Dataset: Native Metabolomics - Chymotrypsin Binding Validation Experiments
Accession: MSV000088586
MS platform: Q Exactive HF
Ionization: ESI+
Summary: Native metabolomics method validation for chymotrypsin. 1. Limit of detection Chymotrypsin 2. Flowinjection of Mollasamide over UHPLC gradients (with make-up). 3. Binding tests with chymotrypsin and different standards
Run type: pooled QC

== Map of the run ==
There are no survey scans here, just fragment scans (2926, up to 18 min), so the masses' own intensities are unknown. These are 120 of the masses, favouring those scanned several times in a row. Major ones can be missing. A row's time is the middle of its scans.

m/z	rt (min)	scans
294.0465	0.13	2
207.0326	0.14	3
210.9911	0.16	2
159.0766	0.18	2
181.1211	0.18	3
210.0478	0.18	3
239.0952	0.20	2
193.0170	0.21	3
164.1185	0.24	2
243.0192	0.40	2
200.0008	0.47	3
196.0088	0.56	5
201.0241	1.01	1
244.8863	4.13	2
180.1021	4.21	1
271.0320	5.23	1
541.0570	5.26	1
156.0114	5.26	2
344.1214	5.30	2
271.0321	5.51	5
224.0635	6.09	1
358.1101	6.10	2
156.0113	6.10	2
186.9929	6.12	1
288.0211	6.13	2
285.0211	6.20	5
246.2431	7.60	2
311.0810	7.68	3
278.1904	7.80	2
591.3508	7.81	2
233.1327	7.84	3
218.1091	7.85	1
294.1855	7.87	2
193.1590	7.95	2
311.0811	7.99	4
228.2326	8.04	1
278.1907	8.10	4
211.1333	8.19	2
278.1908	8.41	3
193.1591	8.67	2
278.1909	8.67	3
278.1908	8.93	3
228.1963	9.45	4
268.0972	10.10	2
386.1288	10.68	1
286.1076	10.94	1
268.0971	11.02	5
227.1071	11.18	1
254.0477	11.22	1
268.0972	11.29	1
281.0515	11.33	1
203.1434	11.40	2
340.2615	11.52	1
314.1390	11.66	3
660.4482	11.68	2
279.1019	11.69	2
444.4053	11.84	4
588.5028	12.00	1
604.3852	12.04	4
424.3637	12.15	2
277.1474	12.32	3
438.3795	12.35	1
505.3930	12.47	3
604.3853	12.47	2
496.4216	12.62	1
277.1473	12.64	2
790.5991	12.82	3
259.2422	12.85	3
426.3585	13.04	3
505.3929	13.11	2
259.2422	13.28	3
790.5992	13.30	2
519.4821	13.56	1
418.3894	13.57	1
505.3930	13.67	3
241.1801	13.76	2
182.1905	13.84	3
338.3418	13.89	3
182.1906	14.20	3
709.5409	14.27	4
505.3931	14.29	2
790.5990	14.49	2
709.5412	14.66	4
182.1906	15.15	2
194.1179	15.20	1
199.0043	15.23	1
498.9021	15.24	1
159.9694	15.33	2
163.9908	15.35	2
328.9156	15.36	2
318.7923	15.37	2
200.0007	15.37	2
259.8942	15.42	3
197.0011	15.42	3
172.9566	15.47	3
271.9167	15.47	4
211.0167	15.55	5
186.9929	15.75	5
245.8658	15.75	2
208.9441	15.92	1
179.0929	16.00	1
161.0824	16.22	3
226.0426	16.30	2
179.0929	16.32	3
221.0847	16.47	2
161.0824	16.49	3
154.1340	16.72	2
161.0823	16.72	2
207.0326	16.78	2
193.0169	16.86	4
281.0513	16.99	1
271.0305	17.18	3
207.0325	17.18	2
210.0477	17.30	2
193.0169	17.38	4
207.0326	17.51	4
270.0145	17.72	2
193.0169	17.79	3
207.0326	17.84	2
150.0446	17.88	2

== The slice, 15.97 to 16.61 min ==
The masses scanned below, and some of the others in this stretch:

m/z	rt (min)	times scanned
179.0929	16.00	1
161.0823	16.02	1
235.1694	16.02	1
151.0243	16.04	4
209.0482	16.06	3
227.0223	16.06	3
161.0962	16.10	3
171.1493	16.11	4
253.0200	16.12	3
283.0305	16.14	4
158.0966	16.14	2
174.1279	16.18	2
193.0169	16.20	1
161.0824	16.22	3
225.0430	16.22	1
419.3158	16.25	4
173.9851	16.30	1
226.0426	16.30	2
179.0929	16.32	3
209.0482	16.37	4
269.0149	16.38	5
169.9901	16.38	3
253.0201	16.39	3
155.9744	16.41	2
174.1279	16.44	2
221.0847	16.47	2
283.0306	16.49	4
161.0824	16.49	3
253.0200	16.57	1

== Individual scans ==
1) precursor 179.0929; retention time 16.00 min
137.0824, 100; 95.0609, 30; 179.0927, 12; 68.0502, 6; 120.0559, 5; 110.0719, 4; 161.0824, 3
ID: The ion is C8H11N4O+. Estimated probability 1.00.
Fragment ions: 68.0502: C4H6N+; 95.0609: C5H7N2+ (C3H4N2O lost); 120.0559: C6H6N3+ (C2H5NO lost); 137.0824: C6H9N4+ (C2H2O lost); 179.0927: C8H11N4O+ precursor

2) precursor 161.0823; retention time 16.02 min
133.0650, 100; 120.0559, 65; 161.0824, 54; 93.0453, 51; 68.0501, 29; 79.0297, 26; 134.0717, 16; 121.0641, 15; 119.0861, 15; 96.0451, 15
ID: The ion is C8H9N4+. Estimated probability 1.00.
Fragment ions: 68.0501: C4H6N+ (C4H3N3 lost); 79.0297: C4H3N2+ (C4H6N2 lost); 93.0453: C5H5N2+ (C3H4N2 lost); 120.0559: C6H6N3+ (C2H3N lost); 121.0641: C6H7N3+•; 134.0717: C7H8N3+ (HCN lost); 161.0824: C8H9N4+ precursor

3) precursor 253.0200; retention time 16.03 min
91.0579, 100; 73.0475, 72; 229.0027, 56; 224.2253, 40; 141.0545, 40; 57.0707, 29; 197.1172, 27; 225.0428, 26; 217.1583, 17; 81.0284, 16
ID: Reads as iron adduct ion (FeC7H17O4S+). Estimated probability 0.92.

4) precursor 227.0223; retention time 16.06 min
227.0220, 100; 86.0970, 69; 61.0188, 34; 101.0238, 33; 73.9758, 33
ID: Likely inorganic or metal-containing ion. A better scan would help confirm this. Estimated probability 0.78.

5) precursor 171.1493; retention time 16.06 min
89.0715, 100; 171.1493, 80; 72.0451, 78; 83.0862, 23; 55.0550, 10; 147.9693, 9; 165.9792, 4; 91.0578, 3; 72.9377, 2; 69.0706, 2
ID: Ion C9H19N2O+, likely [M+H]+ of C9H18N2O; structure open. Estimated probability 0.89.
Fragment ions: 55.0550: C4H7+; 72.0451: C3H6NO+ (C6H13N lost); 83.0862: C6H11+ (C3H8N2O lost); 89.0715: C3H9N2O+ (C6H10 lost); 171.1493: C9H19N2O+ precursor
Candidates for C9H18N2O [M+H]+, with the chance of each: 3-Cyclohexyl-1,1-dimethylurea, CN(C)C(=O)NC1CCCCC1: 14%; none of these: 86%

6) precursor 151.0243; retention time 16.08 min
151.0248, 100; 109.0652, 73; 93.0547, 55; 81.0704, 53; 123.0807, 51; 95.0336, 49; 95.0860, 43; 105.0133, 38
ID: Likely inorganic or metal-containing ion. A better scan would help confirm this. Estimated probability 0.71.

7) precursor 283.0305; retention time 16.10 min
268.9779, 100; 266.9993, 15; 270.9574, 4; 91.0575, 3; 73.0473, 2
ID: Likely inorganic or metal-containing ion. Estimated probability 0.80.

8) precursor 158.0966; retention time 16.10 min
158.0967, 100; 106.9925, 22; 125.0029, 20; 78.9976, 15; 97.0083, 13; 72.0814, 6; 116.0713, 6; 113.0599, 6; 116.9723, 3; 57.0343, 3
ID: Not annotated.

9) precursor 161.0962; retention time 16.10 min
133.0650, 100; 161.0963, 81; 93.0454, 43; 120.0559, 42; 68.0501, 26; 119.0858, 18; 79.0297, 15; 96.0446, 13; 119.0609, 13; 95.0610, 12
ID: Ion formula probably C11H13O+.

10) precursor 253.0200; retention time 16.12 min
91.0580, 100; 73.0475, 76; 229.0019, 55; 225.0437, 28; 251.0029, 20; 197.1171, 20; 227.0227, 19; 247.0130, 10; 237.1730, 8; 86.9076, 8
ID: Reads as iron adduct ion (FeC7H17O4S+). Estimated probability 0.92.

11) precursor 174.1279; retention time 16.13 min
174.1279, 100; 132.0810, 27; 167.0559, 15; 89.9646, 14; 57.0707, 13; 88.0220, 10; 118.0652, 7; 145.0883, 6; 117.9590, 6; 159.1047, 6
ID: The ion is C12H16N+.

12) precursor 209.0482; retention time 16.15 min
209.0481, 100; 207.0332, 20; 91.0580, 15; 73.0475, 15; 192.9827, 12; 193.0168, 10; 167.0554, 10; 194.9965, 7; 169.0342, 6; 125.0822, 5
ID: Likely metal adduct ion. Estimated probability 0.97.

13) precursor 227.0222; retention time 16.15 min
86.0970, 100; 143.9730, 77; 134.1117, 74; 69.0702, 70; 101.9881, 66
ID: Likely inorganic or metal-containing ion. A better scan would help confirm this. Estimated probability 0.78.

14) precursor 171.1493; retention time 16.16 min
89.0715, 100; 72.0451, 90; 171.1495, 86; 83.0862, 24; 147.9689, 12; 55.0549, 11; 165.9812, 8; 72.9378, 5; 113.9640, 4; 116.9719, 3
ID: Ion C9H19N2O+, likely [M+H]+ of C9H18N2O; structure open. Estimated probability 0.89.
Fragment ions: 55.0549: C4H7+; 72.0451: C3H6NO+ (C6H13N lost); 83.0862: C6H11+ (C3H8N2O lost); 89.0715: C3H9N2O+ (C6H10 lost); 171.1495: C9H19N2O+ precursor
Candidates for C9H18N2O [M+H]+, with the chance of each: 3-Cyclohexyl-1,1-dimethylurea, CN(C)C(=O)NC1CCCCC1: 14%; none of these: 86%

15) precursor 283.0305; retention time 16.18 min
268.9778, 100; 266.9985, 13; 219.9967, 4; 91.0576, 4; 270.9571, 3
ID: Likely inorganic or metal-containing ion. Estimated probability 0.80.

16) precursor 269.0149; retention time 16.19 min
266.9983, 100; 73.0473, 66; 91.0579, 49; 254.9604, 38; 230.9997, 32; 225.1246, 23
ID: Likely siloxane background ion. A better scan would help confirm this. Estimated probability 0.93.

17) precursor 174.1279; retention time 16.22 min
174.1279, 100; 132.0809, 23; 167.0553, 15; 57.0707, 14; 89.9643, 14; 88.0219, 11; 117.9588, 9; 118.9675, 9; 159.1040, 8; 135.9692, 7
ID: The ion is C12H16N+.

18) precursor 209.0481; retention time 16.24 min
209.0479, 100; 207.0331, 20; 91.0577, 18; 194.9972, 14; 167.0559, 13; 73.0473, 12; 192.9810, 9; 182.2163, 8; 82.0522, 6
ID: Likely siloxane background ion. Estimated probability 0.95.

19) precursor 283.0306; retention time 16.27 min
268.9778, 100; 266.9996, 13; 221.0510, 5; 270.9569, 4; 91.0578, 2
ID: Likely inorganic or metal-containing ion. Estimated probability 0.80.

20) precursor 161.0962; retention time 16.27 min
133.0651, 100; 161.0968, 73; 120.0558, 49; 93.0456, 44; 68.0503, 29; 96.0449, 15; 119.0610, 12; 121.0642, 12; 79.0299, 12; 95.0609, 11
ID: Ion formula probably C11H13O+.

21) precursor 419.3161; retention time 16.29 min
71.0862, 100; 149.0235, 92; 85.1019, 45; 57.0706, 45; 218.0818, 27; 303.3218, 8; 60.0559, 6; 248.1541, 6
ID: Formula candidates: C26H43O4+ 0.88. If right, neutral C26H42O4, [M+H]+. Under C26H43O4+: fragment formulas: 149.0235 C8H5O3+, 85.1019 C6H13+, 71.0862 C5H11+, 57.0706 C4H9+.

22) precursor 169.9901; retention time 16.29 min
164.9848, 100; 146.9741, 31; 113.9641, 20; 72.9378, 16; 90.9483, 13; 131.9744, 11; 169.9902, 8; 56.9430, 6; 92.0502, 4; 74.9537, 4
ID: Likely inorganic or metal-containing ion. Estimated probability 0.80.

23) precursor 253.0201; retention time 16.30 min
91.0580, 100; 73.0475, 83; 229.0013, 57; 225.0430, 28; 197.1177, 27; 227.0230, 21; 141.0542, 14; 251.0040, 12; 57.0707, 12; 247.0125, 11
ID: Reads as iron adduct ion (FeC7H17O4S+). Estimated probability 0.92.

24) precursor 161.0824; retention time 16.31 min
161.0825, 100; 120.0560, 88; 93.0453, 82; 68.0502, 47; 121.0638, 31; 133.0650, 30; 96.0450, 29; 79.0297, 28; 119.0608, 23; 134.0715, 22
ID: The ion is C8H9N4+. Estimated probability 1.00.
Fragment ions: 68.0502: C4H6N+ (C4H3N3 lost); 79.0297: C4H3N2+ (C4H6N2 lost); 93.0453: C5H5N2+ (C3H4N2 lost); 119.0608: C7H7N2+ (CH2N2 lost); 120.0560: C6H6N3+ (C2H3N lost); 121.0638: C6H7N3+•; 134.0715: C7H8N3+ (HCN lost); 161.0825: C8H9N4+ precursor

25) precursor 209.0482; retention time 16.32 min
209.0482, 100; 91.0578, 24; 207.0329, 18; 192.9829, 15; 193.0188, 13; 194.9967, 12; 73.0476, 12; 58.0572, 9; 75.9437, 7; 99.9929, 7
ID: Likely siloxane background ion. Estimated probability 0.95.

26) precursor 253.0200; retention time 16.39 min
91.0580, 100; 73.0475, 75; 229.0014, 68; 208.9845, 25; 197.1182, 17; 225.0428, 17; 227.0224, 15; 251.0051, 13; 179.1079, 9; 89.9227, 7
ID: Reads as iron adduct ion (FeC7H17O4S+). Estimated probability 0.92.

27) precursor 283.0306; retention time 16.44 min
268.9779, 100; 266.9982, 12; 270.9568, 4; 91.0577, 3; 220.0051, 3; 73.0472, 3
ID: Likely inorganic or metal-containing ion. Estimated probability 0.80.

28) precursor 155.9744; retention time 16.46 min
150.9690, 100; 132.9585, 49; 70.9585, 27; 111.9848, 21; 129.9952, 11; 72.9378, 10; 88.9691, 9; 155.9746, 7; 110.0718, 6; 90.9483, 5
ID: Likely inorganic or metal-containing ion. Estimated probability 0.80.

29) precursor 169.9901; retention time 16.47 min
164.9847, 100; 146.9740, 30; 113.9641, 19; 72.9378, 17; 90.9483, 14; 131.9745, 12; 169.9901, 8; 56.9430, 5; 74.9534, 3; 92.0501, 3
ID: Likely inorganic or metal-containing ion. Estimated probability 0.80.

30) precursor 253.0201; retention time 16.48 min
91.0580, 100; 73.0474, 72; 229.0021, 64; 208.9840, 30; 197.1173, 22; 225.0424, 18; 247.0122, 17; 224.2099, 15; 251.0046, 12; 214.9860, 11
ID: Reads as iron adduct ion (FeC7H17O4S+). Estimated probability 0.92.

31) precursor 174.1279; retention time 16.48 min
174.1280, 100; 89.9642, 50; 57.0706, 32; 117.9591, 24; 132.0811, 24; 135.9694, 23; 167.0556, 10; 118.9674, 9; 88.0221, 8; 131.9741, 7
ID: The ion is C12H16N+.

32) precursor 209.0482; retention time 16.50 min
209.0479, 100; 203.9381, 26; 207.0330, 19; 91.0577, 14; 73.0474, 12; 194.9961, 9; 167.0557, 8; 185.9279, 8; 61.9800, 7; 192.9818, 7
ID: Likely siloxane background ion. A better scan would help confirm this. Estimated probability 0.93.

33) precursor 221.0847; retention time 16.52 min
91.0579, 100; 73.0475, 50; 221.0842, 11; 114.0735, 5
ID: Likely metal adduct ion. A better scan would help confirm this. Estimated probability 0.95.

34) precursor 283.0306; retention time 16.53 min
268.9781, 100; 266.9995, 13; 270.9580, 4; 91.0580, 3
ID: Likely inorganic or metal-containing ion. Estimated probability 0.80.

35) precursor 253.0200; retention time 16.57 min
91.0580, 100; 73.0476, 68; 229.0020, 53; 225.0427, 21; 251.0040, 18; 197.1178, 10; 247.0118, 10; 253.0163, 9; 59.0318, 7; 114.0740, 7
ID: Reads as iron adduct ion (FeC7H17O4S+). Estimated probability 0.92.

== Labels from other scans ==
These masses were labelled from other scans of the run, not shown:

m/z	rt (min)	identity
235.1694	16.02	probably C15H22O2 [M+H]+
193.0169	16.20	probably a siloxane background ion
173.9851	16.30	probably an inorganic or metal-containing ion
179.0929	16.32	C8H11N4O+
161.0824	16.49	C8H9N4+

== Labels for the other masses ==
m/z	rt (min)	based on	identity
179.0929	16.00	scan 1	C8H11N4O+
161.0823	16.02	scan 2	C8H9N4+
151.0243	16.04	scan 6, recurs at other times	probably an inorganic or metal-containing ion (perhaps background, or a peak's tail)
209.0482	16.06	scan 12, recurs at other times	probably a metal adduct ion (perhaps background, or a peak's tail)
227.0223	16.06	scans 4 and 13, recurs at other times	probably an inorganic or metal-containing ion (perhaps background, or a peak's tail)
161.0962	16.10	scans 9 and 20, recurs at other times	tentatively C11H13O+ (perhaps background, or a peak's tail)
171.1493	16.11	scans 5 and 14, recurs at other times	probably C9H18N2O [M+H]+ (perhaps background, or a peak's tail)
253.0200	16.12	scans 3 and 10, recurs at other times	probably an iron adduct ion (perhaps background, or a peak's tail)
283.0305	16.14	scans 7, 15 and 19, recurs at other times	probably an inorganic or metal-containing ion (perhaps background, or a peak's tail)
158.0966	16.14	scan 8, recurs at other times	unassigned (perhaps background, or a peak's tail)
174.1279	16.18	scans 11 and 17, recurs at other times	probably C12H16N+ (perhaps background, or a peak's tail)
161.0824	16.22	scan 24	C8H9N4+
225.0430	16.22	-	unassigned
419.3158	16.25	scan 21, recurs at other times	unassigned (perhaps background, or a peak's tail)
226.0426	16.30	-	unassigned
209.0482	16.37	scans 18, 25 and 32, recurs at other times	probably a siloxane background ion (perhaps background, or a peak's tail)
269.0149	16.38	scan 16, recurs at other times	probably a siloxane background ion (perhaps background, or a peak's tail)
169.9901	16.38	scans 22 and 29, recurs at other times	probably an inorganic or metal-containing ion (perhaps background, or a peak's tail)
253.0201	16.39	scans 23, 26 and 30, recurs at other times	probably an iron adduct ion (perhaps background, or a peak's tail)
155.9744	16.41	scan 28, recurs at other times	probably an inorganic or metal-containing ion (perhaps background, or a peak's tail)
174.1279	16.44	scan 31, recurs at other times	probably C12H16N+ (perhaps background, or a peak's tail)
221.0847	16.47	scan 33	probably a metal adduct ion
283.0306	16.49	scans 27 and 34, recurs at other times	probably an inorganic or metal-containing ion (perhaps background, or a peak's tail)
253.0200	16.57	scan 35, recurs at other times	probably an iron adduct ion (perhaps background, or a peak's tail)